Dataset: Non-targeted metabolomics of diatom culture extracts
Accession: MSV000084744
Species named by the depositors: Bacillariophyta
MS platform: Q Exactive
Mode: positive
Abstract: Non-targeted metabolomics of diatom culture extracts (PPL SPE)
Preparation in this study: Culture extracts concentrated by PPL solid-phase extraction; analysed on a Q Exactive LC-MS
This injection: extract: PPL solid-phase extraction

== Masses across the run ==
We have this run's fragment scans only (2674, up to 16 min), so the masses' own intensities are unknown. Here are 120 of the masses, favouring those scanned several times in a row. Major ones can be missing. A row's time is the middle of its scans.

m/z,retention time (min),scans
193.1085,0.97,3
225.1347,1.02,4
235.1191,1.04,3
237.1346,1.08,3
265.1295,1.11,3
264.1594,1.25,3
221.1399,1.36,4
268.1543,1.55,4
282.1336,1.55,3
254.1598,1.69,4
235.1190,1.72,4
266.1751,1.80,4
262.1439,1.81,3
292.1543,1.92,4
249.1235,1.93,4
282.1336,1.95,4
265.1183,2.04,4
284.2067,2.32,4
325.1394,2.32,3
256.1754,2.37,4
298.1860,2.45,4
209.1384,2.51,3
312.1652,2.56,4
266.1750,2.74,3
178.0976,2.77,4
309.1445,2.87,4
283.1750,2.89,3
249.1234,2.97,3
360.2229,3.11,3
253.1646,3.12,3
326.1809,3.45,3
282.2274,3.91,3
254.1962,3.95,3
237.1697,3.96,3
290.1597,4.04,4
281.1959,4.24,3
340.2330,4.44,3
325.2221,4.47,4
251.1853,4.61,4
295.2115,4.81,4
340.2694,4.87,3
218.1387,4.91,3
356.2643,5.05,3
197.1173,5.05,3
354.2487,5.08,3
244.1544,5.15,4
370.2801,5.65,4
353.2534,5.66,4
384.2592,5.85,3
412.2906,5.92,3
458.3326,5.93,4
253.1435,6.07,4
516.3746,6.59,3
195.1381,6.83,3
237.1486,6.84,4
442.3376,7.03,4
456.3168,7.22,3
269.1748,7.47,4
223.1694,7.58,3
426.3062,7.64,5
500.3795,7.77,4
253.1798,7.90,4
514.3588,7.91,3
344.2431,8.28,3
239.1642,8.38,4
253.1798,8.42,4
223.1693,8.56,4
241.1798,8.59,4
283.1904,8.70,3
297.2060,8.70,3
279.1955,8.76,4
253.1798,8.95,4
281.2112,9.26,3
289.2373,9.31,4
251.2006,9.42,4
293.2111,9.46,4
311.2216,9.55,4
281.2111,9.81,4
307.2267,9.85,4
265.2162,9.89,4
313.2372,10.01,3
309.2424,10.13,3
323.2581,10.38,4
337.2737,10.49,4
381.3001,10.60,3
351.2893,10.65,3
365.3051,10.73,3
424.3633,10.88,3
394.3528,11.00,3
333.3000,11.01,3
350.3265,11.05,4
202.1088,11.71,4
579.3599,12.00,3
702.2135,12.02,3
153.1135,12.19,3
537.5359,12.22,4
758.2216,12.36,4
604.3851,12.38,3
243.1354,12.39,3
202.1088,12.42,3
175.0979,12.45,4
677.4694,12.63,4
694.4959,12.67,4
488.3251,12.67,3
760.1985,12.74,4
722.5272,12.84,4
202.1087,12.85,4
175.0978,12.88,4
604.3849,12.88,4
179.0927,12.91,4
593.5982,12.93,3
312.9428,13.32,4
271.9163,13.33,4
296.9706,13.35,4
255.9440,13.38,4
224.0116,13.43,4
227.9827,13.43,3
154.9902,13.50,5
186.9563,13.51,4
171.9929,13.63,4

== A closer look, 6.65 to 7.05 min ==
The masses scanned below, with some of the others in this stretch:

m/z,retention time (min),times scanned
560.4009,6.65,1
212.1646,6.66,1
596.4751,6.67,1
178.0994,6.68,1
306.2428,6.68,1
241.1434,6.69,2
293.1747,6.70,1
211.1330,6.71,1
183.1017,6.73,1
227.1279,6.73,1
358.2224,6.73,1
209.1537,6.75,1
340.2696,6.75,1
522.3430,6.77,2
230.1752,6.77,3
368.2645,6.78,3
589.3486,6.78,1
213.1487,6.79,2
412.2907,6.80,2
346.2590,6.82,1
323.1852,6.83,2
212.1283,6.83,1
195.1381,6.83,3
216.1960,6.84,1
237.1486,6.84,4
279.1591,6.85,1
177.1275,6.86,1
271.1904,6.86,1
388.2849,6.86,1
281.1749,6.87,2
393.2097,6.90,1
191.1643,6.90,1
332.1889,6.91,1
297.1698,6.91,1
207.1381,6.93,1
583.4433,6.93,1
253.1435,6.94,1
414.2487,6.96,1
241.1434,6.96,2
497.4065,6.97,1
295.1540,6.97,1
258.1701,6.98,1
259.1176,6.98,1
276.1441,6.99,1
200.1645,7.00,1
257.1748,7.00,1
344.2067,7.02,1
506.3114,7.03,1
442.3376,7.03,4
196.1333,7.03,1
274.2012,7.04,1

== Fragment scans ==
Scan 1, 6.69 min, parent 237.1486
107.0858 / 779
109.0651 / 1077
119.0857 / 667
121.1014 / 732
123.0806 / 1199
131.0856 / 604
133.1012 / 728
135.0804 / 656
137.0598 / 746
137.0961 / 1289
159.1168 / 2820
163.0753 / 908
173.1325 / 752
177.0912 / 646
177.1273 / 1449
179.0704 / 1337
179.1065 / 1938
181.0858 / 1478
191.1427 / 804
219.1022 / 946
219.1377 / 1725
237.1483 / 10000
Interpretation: Likely formula C14H20O3 ([M+H]+, ion C14H21O3+). (p = 0.87).
Peak formulas, by exact mass: 107.0858 C8H11+; 109.0651 C7H9O+; 119.0857 C9H11+; 131.0856 C10H11+; 133.1012 C10H13+; 135.0804 C9H11O+; 137.0598 C8H9O2+; 137.0961 C9H13O+; 159.1168 C12H15+ loss of C2H6O3; 163.0753 C10H11O2+ loss of C4H10O; 173.1325 C13H17+ loss of CH2O2 + H2O; 177.0912 C11H13O2+ loss of C3H8O; 177.1273 C12H17O+ loss of C2H4O2; 179.0704 C10H11O3+ loss of C4H10; 179.1065 C11H15O2+ loss of C3H6O; 181.0858 C10H13O3+ loss of C4H8; 191.1427 C13H19O+ loss of CH2O2; 219.1377 C14H19O2+ loss of H2O; 237.1483 precursor

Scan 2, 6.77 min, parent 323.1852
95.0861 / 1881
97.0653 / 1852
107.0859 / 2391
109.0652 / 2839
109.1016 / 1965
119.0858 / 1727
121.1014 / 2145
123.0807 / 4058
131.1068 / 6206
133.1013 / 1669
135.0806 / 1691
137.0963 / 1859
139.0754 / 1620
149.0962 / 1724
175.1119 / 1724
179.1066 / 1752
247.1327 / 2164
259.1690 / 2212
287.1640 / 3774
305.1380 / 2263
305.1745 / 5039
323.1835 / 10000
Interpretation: Mass differences fit H2O to 305.1745, 2 H2O to 287.1640, CH2O2 + H2O to 259.1690. Fragments with one fitting formula: 149.0962 C10H13O+, 137.0963 C9H13O+, 135.0806 C9H11O+, 133.1013 C10H13+, 131.1068 C7H15O2+, 119.0858 C9H11+, 109.1016 C8H13+, 109.0652 C7H9O+, 107.0859 C8H11+, 97.0653 C6H9O+, 95.0861 C7H11+.

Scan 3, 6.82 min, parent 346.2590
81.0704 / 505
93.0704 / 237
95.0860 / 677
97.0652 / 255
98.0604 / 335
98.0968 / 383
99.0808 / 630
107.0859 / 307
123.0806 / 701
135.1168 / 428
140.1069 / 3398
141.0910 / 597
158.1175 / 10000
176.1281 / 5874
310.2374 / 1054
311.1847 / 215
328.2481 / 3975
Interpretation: Likely formula C18H35NO5 ([M+H]+, ion C18H36NO5+). (p = 0.99).
Peak formulas, by exact mass: 81.0704 C6H9+; 95.0860 C7H11+; 99.0808 C6H11O+; 135.1168 C10H15+; 140.1069 C8H14NO+; 141.0910 C8H13O2+; 158.1175 C8H16NO2+; 176.1281 C8H18NO3+

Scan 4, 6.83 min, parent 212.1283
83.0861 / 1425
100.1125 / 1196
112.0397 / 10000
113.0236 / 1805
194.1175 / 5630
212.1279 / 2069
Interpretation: The ion is C11H18NO3+. (p = 1.00).
Peak formulas, by exact mass: 83.0861 C6H11+; 100.1125 C6H14N+; 112.0397 C5H6NO2+; 113.0236 C5H5O3+ loss of C6H13N; 194.1175 C11H16NO2+ loss of H2O; 212.1279 precursor

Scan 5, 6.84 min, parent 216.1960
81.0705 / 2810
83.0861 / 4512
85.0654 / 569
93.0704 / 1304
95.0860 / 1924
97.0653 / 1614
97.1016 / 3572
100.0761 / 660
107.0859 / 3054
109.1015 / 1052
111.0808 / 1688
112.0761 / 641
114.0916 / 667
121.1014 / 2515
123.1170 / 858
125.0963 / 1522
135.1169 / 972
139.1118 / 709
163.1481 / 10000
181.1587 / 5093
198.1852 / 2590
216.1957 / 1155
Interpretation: The ion is C12H26NO2+. (p = 1.00).
Peak formulas, by exact mass: 81.0705 C6H9+; 83.0861 C6H11+; 85.0654 C5H9O+; 93.0704 C7H9+; 95.0860 C7H11+; 97.0653 C6H9O+; 97.1016 C7H13+; 100.0761 C5H10NO+; 107.0859 C8H11+; 109.1015 C8H13+; 111.0808 C7H11O+; 112.0761 C6H10NO+; 114.0916 C6H12NO+; 123.1170 C9H15+; 135.1169 C10H15+; 139.1118 C9H15O+; 163.1481 C12H19+ loss of 2 H2O + NH3; 181.1587 C12H21O+ loss of H2O + NH3; 198.1852 C12H24NO+ loss of H2O; 216.1957 precursor

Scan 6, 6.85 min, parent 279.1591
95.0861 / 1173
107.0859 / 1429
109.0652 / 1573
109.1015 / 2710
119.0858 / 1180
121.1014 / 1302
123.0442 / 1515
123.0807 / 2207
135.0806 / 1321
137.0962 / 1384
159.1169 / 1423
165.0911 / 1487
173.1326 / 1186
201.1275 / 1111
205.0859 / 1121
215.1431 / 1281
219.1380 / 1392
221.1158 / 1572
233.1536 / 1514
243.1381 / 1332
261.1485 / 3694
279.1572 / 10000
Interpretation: Level 3: related to the [M+H-H2O]+ ion of artemisinin, CC1CCC2C(C)C(=O)OC3OC4(C)CCC1C32OO4, with +CH2 (+14.0157 Da). That gives C16H23O4+. Suggests one more CH2 (methylated form or homolog). The scaffold is a hypothesis.
Peak formulas, by exact mass: 95.0861 C7H11+; 107.0859 C8H11+; 109.0652 C7H9O+; 109.1015 C8H13+; 119.0858 C9H11+; 135.0806 C9H11O+; 137.0962 C9H13O+; 159.1169 C12H15+; 165.0911 C10H13O2+; 173.1326 C13H17+; 201.1275 C14H17O+ loss of C2H6O3; 215.1431 C15H19O+ loss of CH2O2 + H2O; 219.1380 C14H19O2+ loss of C2H4O2; 233.1536 C15H21O2+ loss of CH2O2; 243.1381 C16H19O2+ loss of 2 H2O; 261.1485 C16H21O3+ loss of H2O; 279.1572 precursor

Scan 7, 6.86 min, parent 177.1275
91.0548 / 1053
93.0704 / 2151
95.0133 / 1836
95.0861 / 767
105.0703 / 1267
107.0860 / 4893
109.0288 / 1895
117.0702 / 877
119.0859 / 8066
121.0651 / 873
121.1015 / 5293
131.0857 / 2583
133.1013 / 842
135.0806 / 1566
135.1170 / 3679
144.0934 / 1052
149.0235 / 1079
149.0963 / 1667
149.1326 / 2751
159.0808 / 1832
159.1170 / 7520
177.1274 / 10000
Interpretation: The ion is C12H17O+. (p = 1.00).
Peak formulas, by exact mass: 91.0548 C7H7+ loss of C5H10O; 93.0704 C7H9+ loss of C5H8O; 95.0861 C7H11+ loss of C5H6O; 105.0703 C8H9+ loss of C4H8O; 107.0860 C8H11+ loss of C4H6O; 117.0702 C9H9+ loss of C3H8O; 119.0859 C9H11+ loss of C3H6O; 121.0651 C8H9O+ loss of C4H8; 131.0857 C10H11+ loss of C2H6O; 133.1013 C10H13+ loss of C2H4O; 135.0806 C9H11O+ loss of C3H6; 135.1170 C10H15+ loss of C2H2O; 144.0934 C11H12+•; 149.0963 C10H13O+ loss of C2H4; 149.1326 C11H17+ loss of CO; 159.1170 C12H15+ loss of H2O; 177.1274 precursor

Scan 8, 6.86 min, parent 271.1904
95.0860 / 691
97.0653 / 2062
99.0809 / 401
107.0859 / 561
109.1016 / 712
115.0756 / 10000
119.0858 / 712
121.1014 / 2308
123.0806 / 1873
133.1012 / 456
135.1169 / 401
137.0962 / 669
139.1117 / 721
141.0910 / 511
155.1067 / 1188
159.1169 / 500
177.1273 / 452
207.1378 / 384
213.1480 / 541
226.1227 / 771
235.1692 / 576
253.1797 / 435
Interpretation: Likely formula C15H26O4 ([M+H]+, ion C15H27O4+). (p = 0.85).
Peak formulas, by exact mass: 95.0860 C7H11+; 97.0653 C6H9O+; 99.0809 C6H11O+; 107.0859 C8H11+; 109.1016 C8H13+; 115.0756 C6H11O2+; 119.0858 C9H11+; 133.1012 C10H13+; 135.1169 C10H15+; 137.0962 C9H13O+; 139.1117 C9H15O+; 141.0910 C8H13O2+; 155.1067 C9H15O2+; 159.1169 C12H15+; 177.1273 C12H17O+; 235.1692 C15H23O2+ loss of 2 H2O; 253.1797 C15H25O3+ loss of H2O

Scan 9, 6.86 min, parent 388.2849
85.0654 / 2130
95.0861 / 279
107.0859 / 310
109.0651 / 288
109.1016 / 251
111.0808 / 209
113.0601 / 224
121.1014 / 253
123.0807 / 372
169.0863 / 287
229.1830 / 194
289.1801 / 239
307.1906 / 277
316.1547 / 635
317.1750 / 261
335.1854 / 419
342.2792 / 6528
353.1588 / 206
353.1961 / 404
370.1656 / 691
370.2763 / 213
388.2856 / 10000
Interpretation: The ion is C24H38NO3+. (p = 0.98).
Peak formulas, by exact mass: 85.0654 C5H9O+; 95.0861 C7H11+; 107.0859 C8H11+; 109.0651 C7H9O+; 169.0863 C9H13O3+; 342.2792 C23H36NO+ loss of CH2O2; 388.2856 precursor

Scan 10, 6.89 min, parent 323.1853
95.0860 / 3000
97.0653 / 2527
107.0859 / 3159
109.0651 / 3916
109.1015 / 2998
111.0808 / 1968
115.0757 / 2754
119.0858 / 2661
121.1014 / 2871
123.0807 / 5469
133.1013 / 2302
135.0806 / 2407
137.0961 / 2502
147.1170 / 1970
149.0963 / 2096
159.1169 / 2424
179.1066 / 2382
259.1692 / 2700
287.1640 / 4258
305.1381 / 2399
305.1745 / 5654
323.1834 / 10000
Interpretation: Mass differences fit H2O to 305.1745, 2 H2O to 287.1640, CH2O2 + H2O to 259.1692. Fragments with one fitting formula: 159.1169 C12H15+, 149.0963 C10H13O+, 147.1170 C11H15+, 137.0961 C9H13O+, 135.0806 C9H11O+, 133.1013 C10H13+, 119.0858 C9H11+, 115.0757 C6H11O2+, 111.0808 C7H11O+, 109.1015 C8H13+, 109.0651 C7H9O+, 107.0859 C8H11+, 97.0653 C6H9O+, 95.0860 C7H11+.

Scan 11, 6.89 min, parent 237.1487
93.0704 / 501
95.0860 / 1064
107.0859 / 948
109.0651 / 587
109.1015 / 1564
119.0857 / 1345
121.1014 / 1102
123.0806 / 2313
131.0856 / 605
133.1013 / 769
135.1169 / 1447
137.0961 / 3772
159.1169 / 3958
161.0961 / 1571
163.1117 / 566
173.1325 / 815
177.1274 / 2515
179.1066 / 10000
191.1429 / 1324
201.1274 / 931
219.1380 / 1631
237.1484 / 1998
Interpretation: Likely formula C14H20O3 ([M+H]+, ion C14H21O3+). (p = 0.87).
Chance of each structure for C14H20O3 [M+H]+: CC(=O)C=C(C)C12OOC(C=C1C)CC2(C)C 39%; CC(=O)C=C(C)C12OC1(C)C1OC1CC2(C)C 7%; CC(=O)C=CC12OC1(C)C1(CCC2(C)C)CO1 5%; other 49%
Peak formulas, by exact mass: 93.0704 C7H9+; 95.0860 C7H11+; 107.0859 C8H11+; 109.0651 C7H9O+; 109.1015 C8H13+; 119.0857 C9H11+; 131.0856 C10H11+; 133.1013 C10H13+; 135.1169 C10H15+; 137.0961 C9H13O+; 159.1169 C12H15+ loss of C2H6O3; 161.0961 C11H13O+ loss of C3H8O2; 163.1117 C11H15O+ loss of C3H6O2; 173.1325 C13H17+ loss of CH2O2 + H2O; 177.1274 C12H17O+ loss of C2H4O2; 179.1066 C11H15O2+ loss of C3H6O; 191.1429 C13H19O+ loss of CH2O2; 201.1274 C14H17O+ loss of 2 H2O; 219.1380 C14H19O2+ loss of H2O; 237.1484 precursor

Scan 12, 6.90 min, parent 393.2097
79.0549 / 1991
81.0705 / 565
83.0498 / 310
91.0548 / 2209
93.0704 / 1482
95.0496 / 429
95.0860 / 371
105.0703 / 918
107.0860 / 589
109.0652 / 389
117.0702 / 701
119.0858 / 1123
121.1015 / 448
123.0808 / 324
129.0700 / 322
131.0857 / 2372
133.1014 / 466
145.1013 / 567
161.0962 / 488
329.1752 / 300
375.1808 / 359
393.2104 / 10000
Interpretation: Fragments with one fitting formula: 161.0962 C11H13O+, 145.1013 C11H13+, 133.1014 C10H13+, 131.0857 C10H11+, 129.0700 C10H9+, 119.0858 C9H11+, 117.0702 C9H9+, 109.0652 C7H9O+, 107.0860 C8H11+, 105.0703 C8H9+, 95.0860 C7H11+, 95.0496 C6H7O+, 93.0704 C7H9+, 91.0548 C7H7+, 83.0498 C5H7O+, 81.0705 C6H9+, 79.0549 C6H7+. Commonly read as 91.0548 (benzyl or tropylium), though other structures fit. Tentative formulas, best first: C22H33O4S+, score 0.48; C16H34NaO9+, score 0.21.

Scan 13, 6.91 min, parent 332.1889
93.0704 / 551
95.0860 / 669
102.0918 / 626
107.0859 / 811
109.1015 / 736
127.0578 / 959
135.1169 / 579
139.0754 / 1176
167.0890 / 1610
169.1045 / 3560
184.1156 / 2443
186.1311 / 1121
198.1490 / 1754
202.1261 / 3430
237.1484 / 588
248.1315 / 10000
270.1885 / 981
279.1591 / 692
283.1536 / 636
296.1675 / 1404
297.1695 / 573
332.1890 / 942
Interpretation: Likely formula C16H29NO4S ([M+H]+, ion C16H30NO4S+). (p = 0.86).
Peak formulas, by exact mass: 93.0704 C7H9+; 95.0860 C7H11+; 102.0918 C5H12NO+; 107.0859 C8H11+; 109.1015 C8H13+; 127.0578 C7H11S+; 135.1169 C10H15+; 139.0754 C8H11O2+; 167.0890 C10H15S+; 169.1045 C10H17S+; 184.1156 C10H18NS+; 186.1311 C10H20NS+; 198.1490 C11H20NO2+; 202.1261 C10H20NOS+; 237.1484 C14H21O3+; 248.1315 C11H22NO3S+ loss of C5H8O; 270.1885 C15H28NOS+ loss of CH2O3; 332.1890 precursor

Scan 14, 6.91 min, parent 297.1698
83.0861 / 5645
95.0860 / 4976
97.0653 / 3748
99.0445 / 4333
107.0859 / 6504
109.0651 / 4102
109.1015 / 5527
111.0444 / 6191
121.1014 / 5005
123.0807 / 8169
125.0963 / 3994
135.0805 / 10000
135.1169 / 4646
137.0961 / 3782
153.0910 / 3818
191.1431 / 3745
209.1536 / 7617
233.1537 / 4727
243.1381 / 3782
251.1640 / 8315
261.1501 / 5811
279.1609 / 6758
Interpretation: The ion is C16H25O5+. (p = 0.99).
Peak formulas, by exact mass: 83.0861 C6H11+; 95.0860 C7H11+; 97.0653 C6H9O+; 99.0445 C5H7O2+; 107.0859 C8H11+; 109.0651 C7H9O+; 109.1015 C8H13+; 111.0444 C6H7O2+; 125.0963 C8H13O+; 135.0805 C9H11O+; 135.1169 C10H15+; 137.0961 C9H13O+; 153.0910 C9H13O2+; 191.1431 C13H19O+; 209.1536 C13H21O2+ loss of C3H4O3; 233.1537 C15H21O2+ loss of CH2O2 + H2O; 243.1381 C16H19O2+ loss of 3 H2O; 251.1640 C15H23O3+ loss of CH2O2; 261.1501 C16H21O3+ loss of 2 H2O; 279.1609 C16H23O4+ loss of H2O

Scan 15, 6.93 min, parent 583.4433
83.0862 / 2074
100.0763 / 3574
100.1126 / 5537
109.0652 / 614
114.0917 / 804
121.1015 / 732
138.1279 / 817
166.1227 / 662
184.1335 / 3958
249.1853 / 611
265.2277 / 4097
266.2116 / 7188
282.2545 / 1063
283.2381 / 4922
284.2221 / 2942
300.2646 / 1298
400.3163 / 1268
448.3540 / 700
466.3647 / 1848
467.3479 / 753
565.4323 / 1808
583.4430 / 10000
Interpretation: Likely formula C31H58N4O6 ([M+H]+, ion C31H59N4O6+). (p = 0.84).
Peak formulas, by exact mass: 83.0862 C6H11+; 100.0763 C5H10NO+; 100.1126 C6H14N+; 109.0652 C7H9O+; 114.0917 C6H12NO+; 138.1279 C9H16N+; 166.1227 C10H16NO+; 184.1335 C10H18NO2+; 249.1853 C16H25O2+; 265.2277 C16H29N2O+; 266.2116 C16H28NO2+; 282.2545 C16H32N3O+; 283.2381 C16H31N2O2+; 284.2221 C16H30NO3+; 300.2646 C16H34N3O2+; 448.3540 C26H46N3O3+; 466.3647 C26H48N3O4+; 583.4430 precursor

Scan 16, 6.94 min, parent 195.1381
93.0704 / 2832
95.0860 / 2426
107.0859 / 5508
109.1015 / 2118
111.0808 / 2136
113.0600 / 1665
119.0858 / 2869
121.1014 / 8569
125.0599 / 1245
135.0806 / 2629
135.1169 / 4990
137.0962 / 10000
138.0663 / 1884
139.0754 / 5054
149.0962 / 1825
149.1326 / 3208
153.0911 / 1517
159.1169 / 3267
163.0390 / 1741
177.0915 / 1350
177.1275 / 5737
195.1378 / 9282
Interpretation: The ion is C12H19O2+. (p = 1.00).
Peak formulas, by exact mass: 93.0704 C7H9+; 95.0860 C7H11+; 107.0859 C8H11+ loss of C4H8O2; 109.1015 C8H13+ loss of C4H6O2; 111.0808 C7H11O+ loss of C5H8O; 113.0600 C6H9O2+ loss of C6H10; 119.0858 C9H11+ loss of C3H8O2; 125.0599 C7H9O2+ loss of C5H10; 135.0806 C9H11O+ loss of C3H8O; 135.1169 C10H15+ loss of C2H4O2; 137.0962 C9H13O+ loss of C3H6O; 139.0754 C8H11O2+ loss of C4H8; 149.0962 C10H13O+ loss of C2H6O; 149.1326 C11H17+ loss of CH2O2; 153.0911 C9H13O2+ loss of C3H6; 159.1169 C12H15+ loss of 2 H2O; 177.1275 C12H17O+ loss of H2O; 195.1378 precursor

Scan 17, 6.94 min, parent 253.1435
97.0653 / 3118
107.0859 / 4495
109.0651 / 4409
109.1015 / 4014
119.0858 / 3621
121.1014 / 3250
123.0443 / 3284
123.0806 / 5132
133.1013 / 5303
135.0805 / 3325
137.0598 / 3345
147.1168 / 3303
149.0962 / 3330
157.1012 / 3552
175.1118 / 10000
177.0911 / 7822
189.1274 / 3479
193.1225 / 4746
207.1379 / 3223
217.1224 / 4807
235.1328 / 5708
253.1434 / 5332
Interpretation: The ion is C14H21O4+. (p = 1.00).
Peak formulas, by exact mass: 97.0653 C6H9O+; 107.0859 C8H11+; 109.0651 C7H9O+; 109.1015 C8H13+; 119.0858 C9H11+; 123.0443 C7H7O2+; 133.1013 C10H13+; 135.0805 C9H11O+; 137.0598 C8H9O2+; 147.1168 C11H15+; 149.0962 C10H13O+; 157.1012 C12H13+; 175.1118 C12H15O+ loss of C2H6O3; 177.0911 C11H13O2+ loss of C3H8O2; 189.1274 C13H17O+ loss of CH2O2 + H2O; 193.1225 C12H17O2+ loss of C2H4O2; 207.1379 C13H19O2+ loss of CH2O2; 217.1224 C14H17O2+ loss of 2 H2O; 235.1328 C14H19O3+ loss of H2O; 253.1434 precursor

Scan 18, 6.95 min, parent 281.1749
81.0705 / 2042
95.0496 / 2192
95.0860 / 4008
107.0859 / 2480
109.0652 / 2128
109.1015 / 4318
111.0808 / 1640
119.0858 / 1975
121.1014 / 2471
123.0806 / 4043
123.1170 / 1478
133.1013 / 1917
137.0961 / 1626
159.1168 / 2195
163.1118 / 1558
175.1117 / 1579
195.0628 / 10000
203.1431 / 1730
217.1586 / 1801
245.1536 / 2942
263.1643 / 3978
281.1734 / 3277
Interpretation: The ion is C16H25O4+. (p = 1.00).
Peak formulas, by exact mass: 81.0705 C6H9+; 95.0496 C6H7O+; 95.0860 C7H11+; 107.0859 C8H11+; 109.0652 C7H9O+; 109.1015 C8H13+; 111.0808 C7H11O+; 119.0858 C9H11+; 123.1170 C9H15+; 133.1013 C10H13+; 137.0961 C9H13O+; 159.1168 C12H15+; 163.1118 C11H15O+; 175.1117 C12H15O+; 203.1431 C14H19O+ loss of C2H6O3; 217.1586 C15H21O+ loss of CH2O2 + H2O; 245.1536 C16H21O2+ loss of 2 H2O; 263.1643 C16H23O3+ loss of H2O; 281.1734 precursor

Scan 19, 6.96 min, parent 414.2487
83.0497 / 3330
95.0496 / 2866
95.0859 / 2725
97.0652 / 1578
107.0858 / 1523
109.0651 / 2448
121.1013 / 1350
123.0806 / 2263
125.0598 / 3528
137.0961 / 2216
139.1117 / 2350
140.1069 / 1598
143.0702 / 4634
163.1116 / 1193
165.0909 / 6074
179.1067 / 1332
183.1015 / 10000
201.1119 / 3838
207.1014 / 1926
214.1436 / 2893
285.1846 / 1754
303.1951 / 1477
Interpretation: Likely formula C21H35NO7 ([M+H]+, ion C21H36NO7+). (p = 0.90).
Peak formulas, by exact mass: 83.0497 C5H7O+; 95.0496 C6H7O+; 95.0859 C7H11+; 97.0652 C6H9O+; 107.0858 C8H11+; 109.0651 C7H9O+; 125.0598 C7H9O2+; 137.0961 C9H13O+; 139.1117 C9H15O+; 140.1069 C8H14NO+; 143.0702 C7H11O3+; 163.1116 C11H15O+; 165.0909 C10H13O2+; 179.1067 C11H15O2+; 183.1015 C10H15O3+; 201.1119 C10H17O4+; 207.1014 C12H15O3+; 214.1436 C11H20NO3+

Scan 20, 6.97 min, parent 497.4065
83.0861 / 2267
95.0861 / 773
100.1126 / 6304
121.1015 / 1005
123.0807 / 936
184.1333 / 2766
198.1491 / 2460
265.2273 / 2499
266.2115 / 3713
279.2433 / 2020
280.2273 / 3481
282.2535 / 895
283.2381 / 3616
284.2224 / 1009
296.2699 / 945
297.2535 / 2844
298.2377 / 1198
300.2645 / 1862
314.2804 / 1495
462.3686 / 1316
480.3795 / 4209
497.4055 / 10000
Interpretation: Likely formula C27H52N4O4 ([M+H]+, ion C27H53N4O4+). (p = 0.82).
Peak formulas, by exact mass: 83.0861 C6H11+; 95.0861 C7H11+; 100.1126 C6H14N+; 184.1333 C10H18NO2+; 198.1491 C11H20NO2+; 265.2273 C16H29N2O+; 266.2115 C16H28NO2+; 279.2433 C17H31N2O+; 280.2273 C17H30NO2+; 283.2381 C16H31N2O2+; 284.2224 C16H30NO3+; 296.2699 C17H34N3O+; 298.2377 C17H32NO3+; 314.2804 C17H36N3O2+; 497.4055 precursor

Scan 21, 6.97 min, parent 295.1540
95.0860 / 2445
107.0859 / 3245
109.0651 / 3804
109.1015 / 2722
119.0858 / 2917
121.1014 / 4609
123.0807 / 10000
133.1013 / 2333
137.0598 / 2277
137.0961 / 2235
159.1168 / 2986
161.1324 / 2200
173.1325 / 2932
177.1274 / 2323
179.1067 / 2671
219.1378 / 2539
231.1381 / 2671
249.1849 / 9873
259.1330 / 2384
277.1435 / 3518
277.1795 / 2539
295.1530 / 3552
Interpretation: Tentative composition C16H23O5+. (p = 0.82).
Peak formulas, by exact mass: 95.0860 C7H11+; 107.0859 C8H11+; 109.0651 C7H9O+; 109.1015 C8H13+; 119.0858 C9H11+; 133.1013 C10H13+; 137.0598 C8H9O2+; 137.0961 C9H13O+; 159.1168 C12H15+; 161.1324 C12H17+; 173.1325 C13H17+; 177.1274 C12H17O+; 179.1067 C11H15O2+; 219.1378 C14H19O2+ loss of C2H4O3; 231.1381 C15H19O2+ loss of CH2O2 + H2O; 259.1330 C16H19O3+ loss of 2 H2O; 277.1435 C16H21O4+ loss of H2O; 295.1530 precursor

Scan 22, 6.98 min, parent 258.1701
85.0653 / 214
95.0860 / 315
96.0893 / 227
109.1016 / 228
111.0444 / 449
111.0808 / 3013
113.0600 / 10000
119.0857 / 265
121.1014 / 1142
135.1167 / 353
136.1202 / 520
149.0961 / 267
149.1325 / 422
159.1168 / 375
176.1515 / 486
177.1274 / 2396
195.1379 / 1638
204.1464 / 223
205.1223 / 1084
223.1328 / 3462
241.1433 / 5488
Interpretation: Likely formula C13H20O4 ([M+NH4]+, ion C13H24NO4+). (p = 0.97).
Peak formulas, by exact mass: 111.0444 C6H7O2+; 111.0808 C7H11O+; 113.0600 C6H9O2+; 149.1325 C11H17+; 177.1274 C12H17O+; 195.1379 C12H19O2+ loss of CH5NO2; 205.1223 C13H17O2+ loss of 2 H2O + NH3; 223.1328 C13H19O3+ loss of H2O + NH3; 241.1433 C13H21O4+ loss of NH3

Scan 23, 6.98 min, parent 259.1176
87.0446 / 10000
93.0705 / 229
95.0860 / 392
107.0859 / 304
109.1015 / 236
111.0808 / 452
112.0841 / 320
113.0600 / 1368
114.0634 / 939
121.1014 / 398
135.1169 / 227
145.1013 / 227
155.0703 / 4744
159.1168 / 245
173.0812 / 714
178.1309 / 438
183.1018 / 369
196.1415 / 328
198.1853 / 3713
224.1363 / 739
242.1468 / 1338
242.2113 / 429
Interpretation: Tentative composition C12H19O6+. (p = 0.68).
Chance of each structure for C12H18O6 [M+H]+: CC(=O)C1(C)CC2(O)OC(C)(C(C)=O)OC2(C)O1 11%; 4,8,12-trimethyl-1,5,9-trioxacyclododecane-2,6,10-trione, CC1CC(=O)OC(C)CC(=O)OC(C)CC(=O)O1 6%; other 83%
Peak formulas, by exact mass: 87.0446 C4H7O2+; 111.0808 C7H11O+; 113.0600 C6H9O2+; 155.0703 C8H11O3+; 173.0812 C8H13O4+ loss of C4H6O2

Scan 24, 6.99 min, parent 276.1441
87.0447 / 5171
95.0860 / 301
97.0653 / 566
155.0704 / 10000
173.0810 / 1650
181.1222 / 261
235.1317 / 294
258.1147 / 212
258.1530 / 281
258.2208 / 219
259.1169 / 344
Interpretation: The ion is C12H22NO6+. (p = 1.00).
Peak formulas, by exact mass: 87.0447 C4H7O2+; 97.0653 C6H9O+; 155.0704 C8H11O3+; 173.0810 C8H13O4+

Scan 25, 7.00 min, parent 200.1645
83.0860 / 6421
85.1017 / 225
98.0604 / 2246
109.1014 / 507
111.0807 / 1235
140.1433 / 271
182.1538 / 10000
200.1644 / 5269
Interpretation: The ion is C11H22NO2+. (p = 0.99).
Peak formulas, by exact mass: 83.0860 C6H11+; 98.0604 C5H8NO+; 109.1014 C8H13+ loss of C3H9NO2; 111.0807 C7H11O+ loss of C4H11NO; 182.1538 C11H20NO+ loss of H2O; 200.1644 precursor

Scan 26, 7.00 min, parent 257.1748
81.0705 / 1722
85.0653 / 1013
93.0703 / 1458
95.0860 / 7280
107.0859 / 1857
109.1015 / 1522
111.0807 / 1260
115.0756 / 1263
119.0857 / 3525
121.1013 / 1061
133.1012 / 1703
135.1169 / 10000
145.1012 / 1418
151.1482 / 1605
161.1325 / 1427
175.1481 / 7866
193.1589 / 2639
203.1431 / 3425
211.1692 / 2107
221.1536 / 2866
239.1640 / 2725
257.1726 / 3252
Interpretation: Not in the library, but it fragments like Dodecanedioic acid (O=C(O)CCCCCCCCCCC(=O)O) offset by +26.0157 = +C2H2. Formula C14H24O4, [M+H]+. Likely change: C2H2 more (two carbons and a double bond). Treat the relationship as a lead only.
Peak formulas, by exact mass: 81.0705 C6H9+; 85.0653 C5H9O+; 93.0703 C7H9+; 95.0860 C7H11+; 107.0859 C8H11+; 109.1015 C8H13+; 111.0807 C7H11O+; 115.0756 C6H11O2+; 119.0857 C9H11+; 133.1012 C10H13+; 135.1169 C10H15+; 151.1482 C11H19+; 161.1325 C12H17+; 175.1481 C13H19+; 193.1589 C13H21O+ loss of CH2O2 + H2O; 203.1431 C14H19O+ loss of 3 H2O; 211.1692 C13H23O2+ loss of CH2O2; 221.1536 C14H21O2+ loss of 2 H2O; 239.1640 C14H23O3+ loss of H2O; 257.1726 precursor

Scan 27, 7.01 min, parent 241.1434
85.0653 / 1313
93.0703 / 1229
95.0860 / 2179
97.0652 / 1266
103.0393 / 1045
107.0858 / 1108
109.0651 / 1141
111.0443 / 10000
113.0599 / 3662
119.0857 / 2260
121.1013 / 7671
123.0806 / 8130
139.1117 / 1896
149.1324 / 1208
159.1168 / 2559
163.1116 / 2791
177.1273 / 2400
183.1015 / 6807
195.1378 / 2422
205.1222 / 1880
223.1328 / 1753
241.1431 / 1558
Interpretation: Appears at about the same time as scan 22, and together they fit one molecule, C13H20O4, as [M+NH4]+ there and [M+H]+ here. So this ion is probably C13H21O4+.
Peak formulas, by exact mass: 85.0653 C5H9O+; 93.0703 C7H9+; 95.0860 C7H11+; 97.0652 C6H9O+; 103.0393 C4H7O3+; 107.0858 C8H11+; 109.0651 C7H9O+; 111.0443 C6H7O2+; 113.0599 C6H9O2+; 119.0857 C9H11+; 139.1117 C9H15O+; 149.1324 C11H17+ loss of C2H4O4; 159.1168 C12H15+; 163.1116 C11H15O+ loss of C2H6O3; 177.1273 C12H17O+ loss of CH2O2 + H2O; 183.1015 C10H15O3+ loss of C3H6O; 195.1378 C12H19O2+ loss of CH2O2; 205.1222 C13H17O2+ loss of 2 H2O; 223.1328 C13H19O3+ loss of H2O; 241.1431 precursor

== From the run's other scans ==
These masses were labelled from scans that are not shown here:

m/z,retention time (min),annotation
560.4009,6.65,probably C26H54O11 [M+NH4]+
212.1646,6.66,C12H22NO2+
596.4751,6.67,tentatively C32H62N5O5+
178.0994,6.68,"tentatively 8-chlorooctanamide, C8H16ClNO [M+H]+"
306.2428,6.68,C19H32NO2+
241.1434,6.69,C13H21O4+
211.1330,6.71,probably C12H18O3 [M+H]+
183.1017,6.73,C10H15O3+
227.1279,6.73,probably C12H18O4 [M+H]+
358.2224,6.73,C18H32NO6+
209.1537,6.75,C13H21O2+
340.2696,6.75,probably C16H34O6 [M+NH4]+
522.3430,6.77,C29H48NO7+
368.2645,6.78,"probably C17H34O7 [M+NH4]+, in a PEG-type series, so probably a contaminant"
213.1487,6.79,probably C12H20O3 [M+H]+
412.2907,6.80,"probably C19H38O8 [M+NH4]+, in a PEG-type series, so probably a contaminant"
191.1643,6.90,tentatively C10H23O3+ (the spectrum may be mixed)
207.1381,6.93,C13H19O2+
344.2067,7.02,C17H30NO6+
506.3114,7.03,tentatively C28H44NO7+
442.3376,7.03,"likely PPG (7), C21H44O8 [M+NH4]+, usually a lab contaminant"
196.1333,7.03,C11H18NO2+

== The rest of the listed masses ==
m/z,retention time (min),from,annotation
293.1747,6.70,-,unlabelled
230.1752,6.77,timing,probably [M+NH4]+ of the molecule that gives 213.1487 (C12H20O3)
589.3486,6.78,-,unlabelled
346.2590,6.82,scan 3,probably C18H35NO5 [M+H]+
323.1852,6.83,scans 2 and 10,unlabelled
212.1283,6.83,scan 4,C11H18NO3+
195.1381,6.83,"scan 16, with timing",probably [M+H-H2O]+ of the molecule that gives 213.1487 (C12H20O3)
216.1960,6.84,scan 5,C12H26NO2+
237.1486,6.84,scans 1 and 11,probably C14H20O3 [M+H]+
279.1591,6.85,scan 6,C16H23O4+
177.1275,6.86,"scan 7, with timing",probably [M+H-2H2O]+ of the molecule that gives 213.1487 (C12H20O3)
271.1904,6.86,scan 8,probably C15H26O4 [M+H]+
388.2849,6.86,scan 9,C24H38NO3+
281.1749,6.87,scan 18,C16H25O4+
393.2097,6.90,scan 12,unlabelled
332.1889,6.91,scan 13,probably C16H29NO4S [M+H]+
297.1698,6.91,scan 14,C16H25O5+
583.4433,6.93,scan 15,probably C31H58N4O6 [M+H]+
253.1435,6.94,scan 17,C14H21O4+
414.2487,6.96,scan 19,probably C21H35NO7 [M+H]+
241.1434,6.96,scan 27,probably C13H20O4 [M+H]+
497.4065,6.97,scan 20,probably C27H52N4O4 [M+H]+
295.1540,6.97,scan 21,tentatively C16H23O5+
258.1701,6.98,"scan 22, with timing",probably [M+NH4]+ of the molecule that gives 241.1434 (C13H20O4)
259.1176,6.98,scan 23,tentatively C12H19O6+
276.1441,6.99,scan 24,C12H22NO6+
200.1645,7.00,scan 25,C11H22NO2+
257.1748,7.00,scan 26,probably C14H24O4 [M+H]+
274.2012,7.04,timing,probably [M+NH4]+ of the molecule that gives 257.1748 (C14H24O4)

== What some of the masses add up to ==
- At 6.79 min, 4 masses probably come from one molecule, C12H20O3: 213.1487 [M+H]+, 230.1752 [M+NH4]+, 195.1381 [M+H-H2O]+ and 177.1275 [M+H-2H2O]+.
- At 6.96 min, 2 masses probably come from one molecule, C13H20O4: 241.1434 [M+H]+ and 258.1701 [M+NH4]+.
- At 7.00 min, 2 masses probably come from one molecule, C14H24O4: 257.1748 [M+H]+ and 274.2012 [M+NH4]+.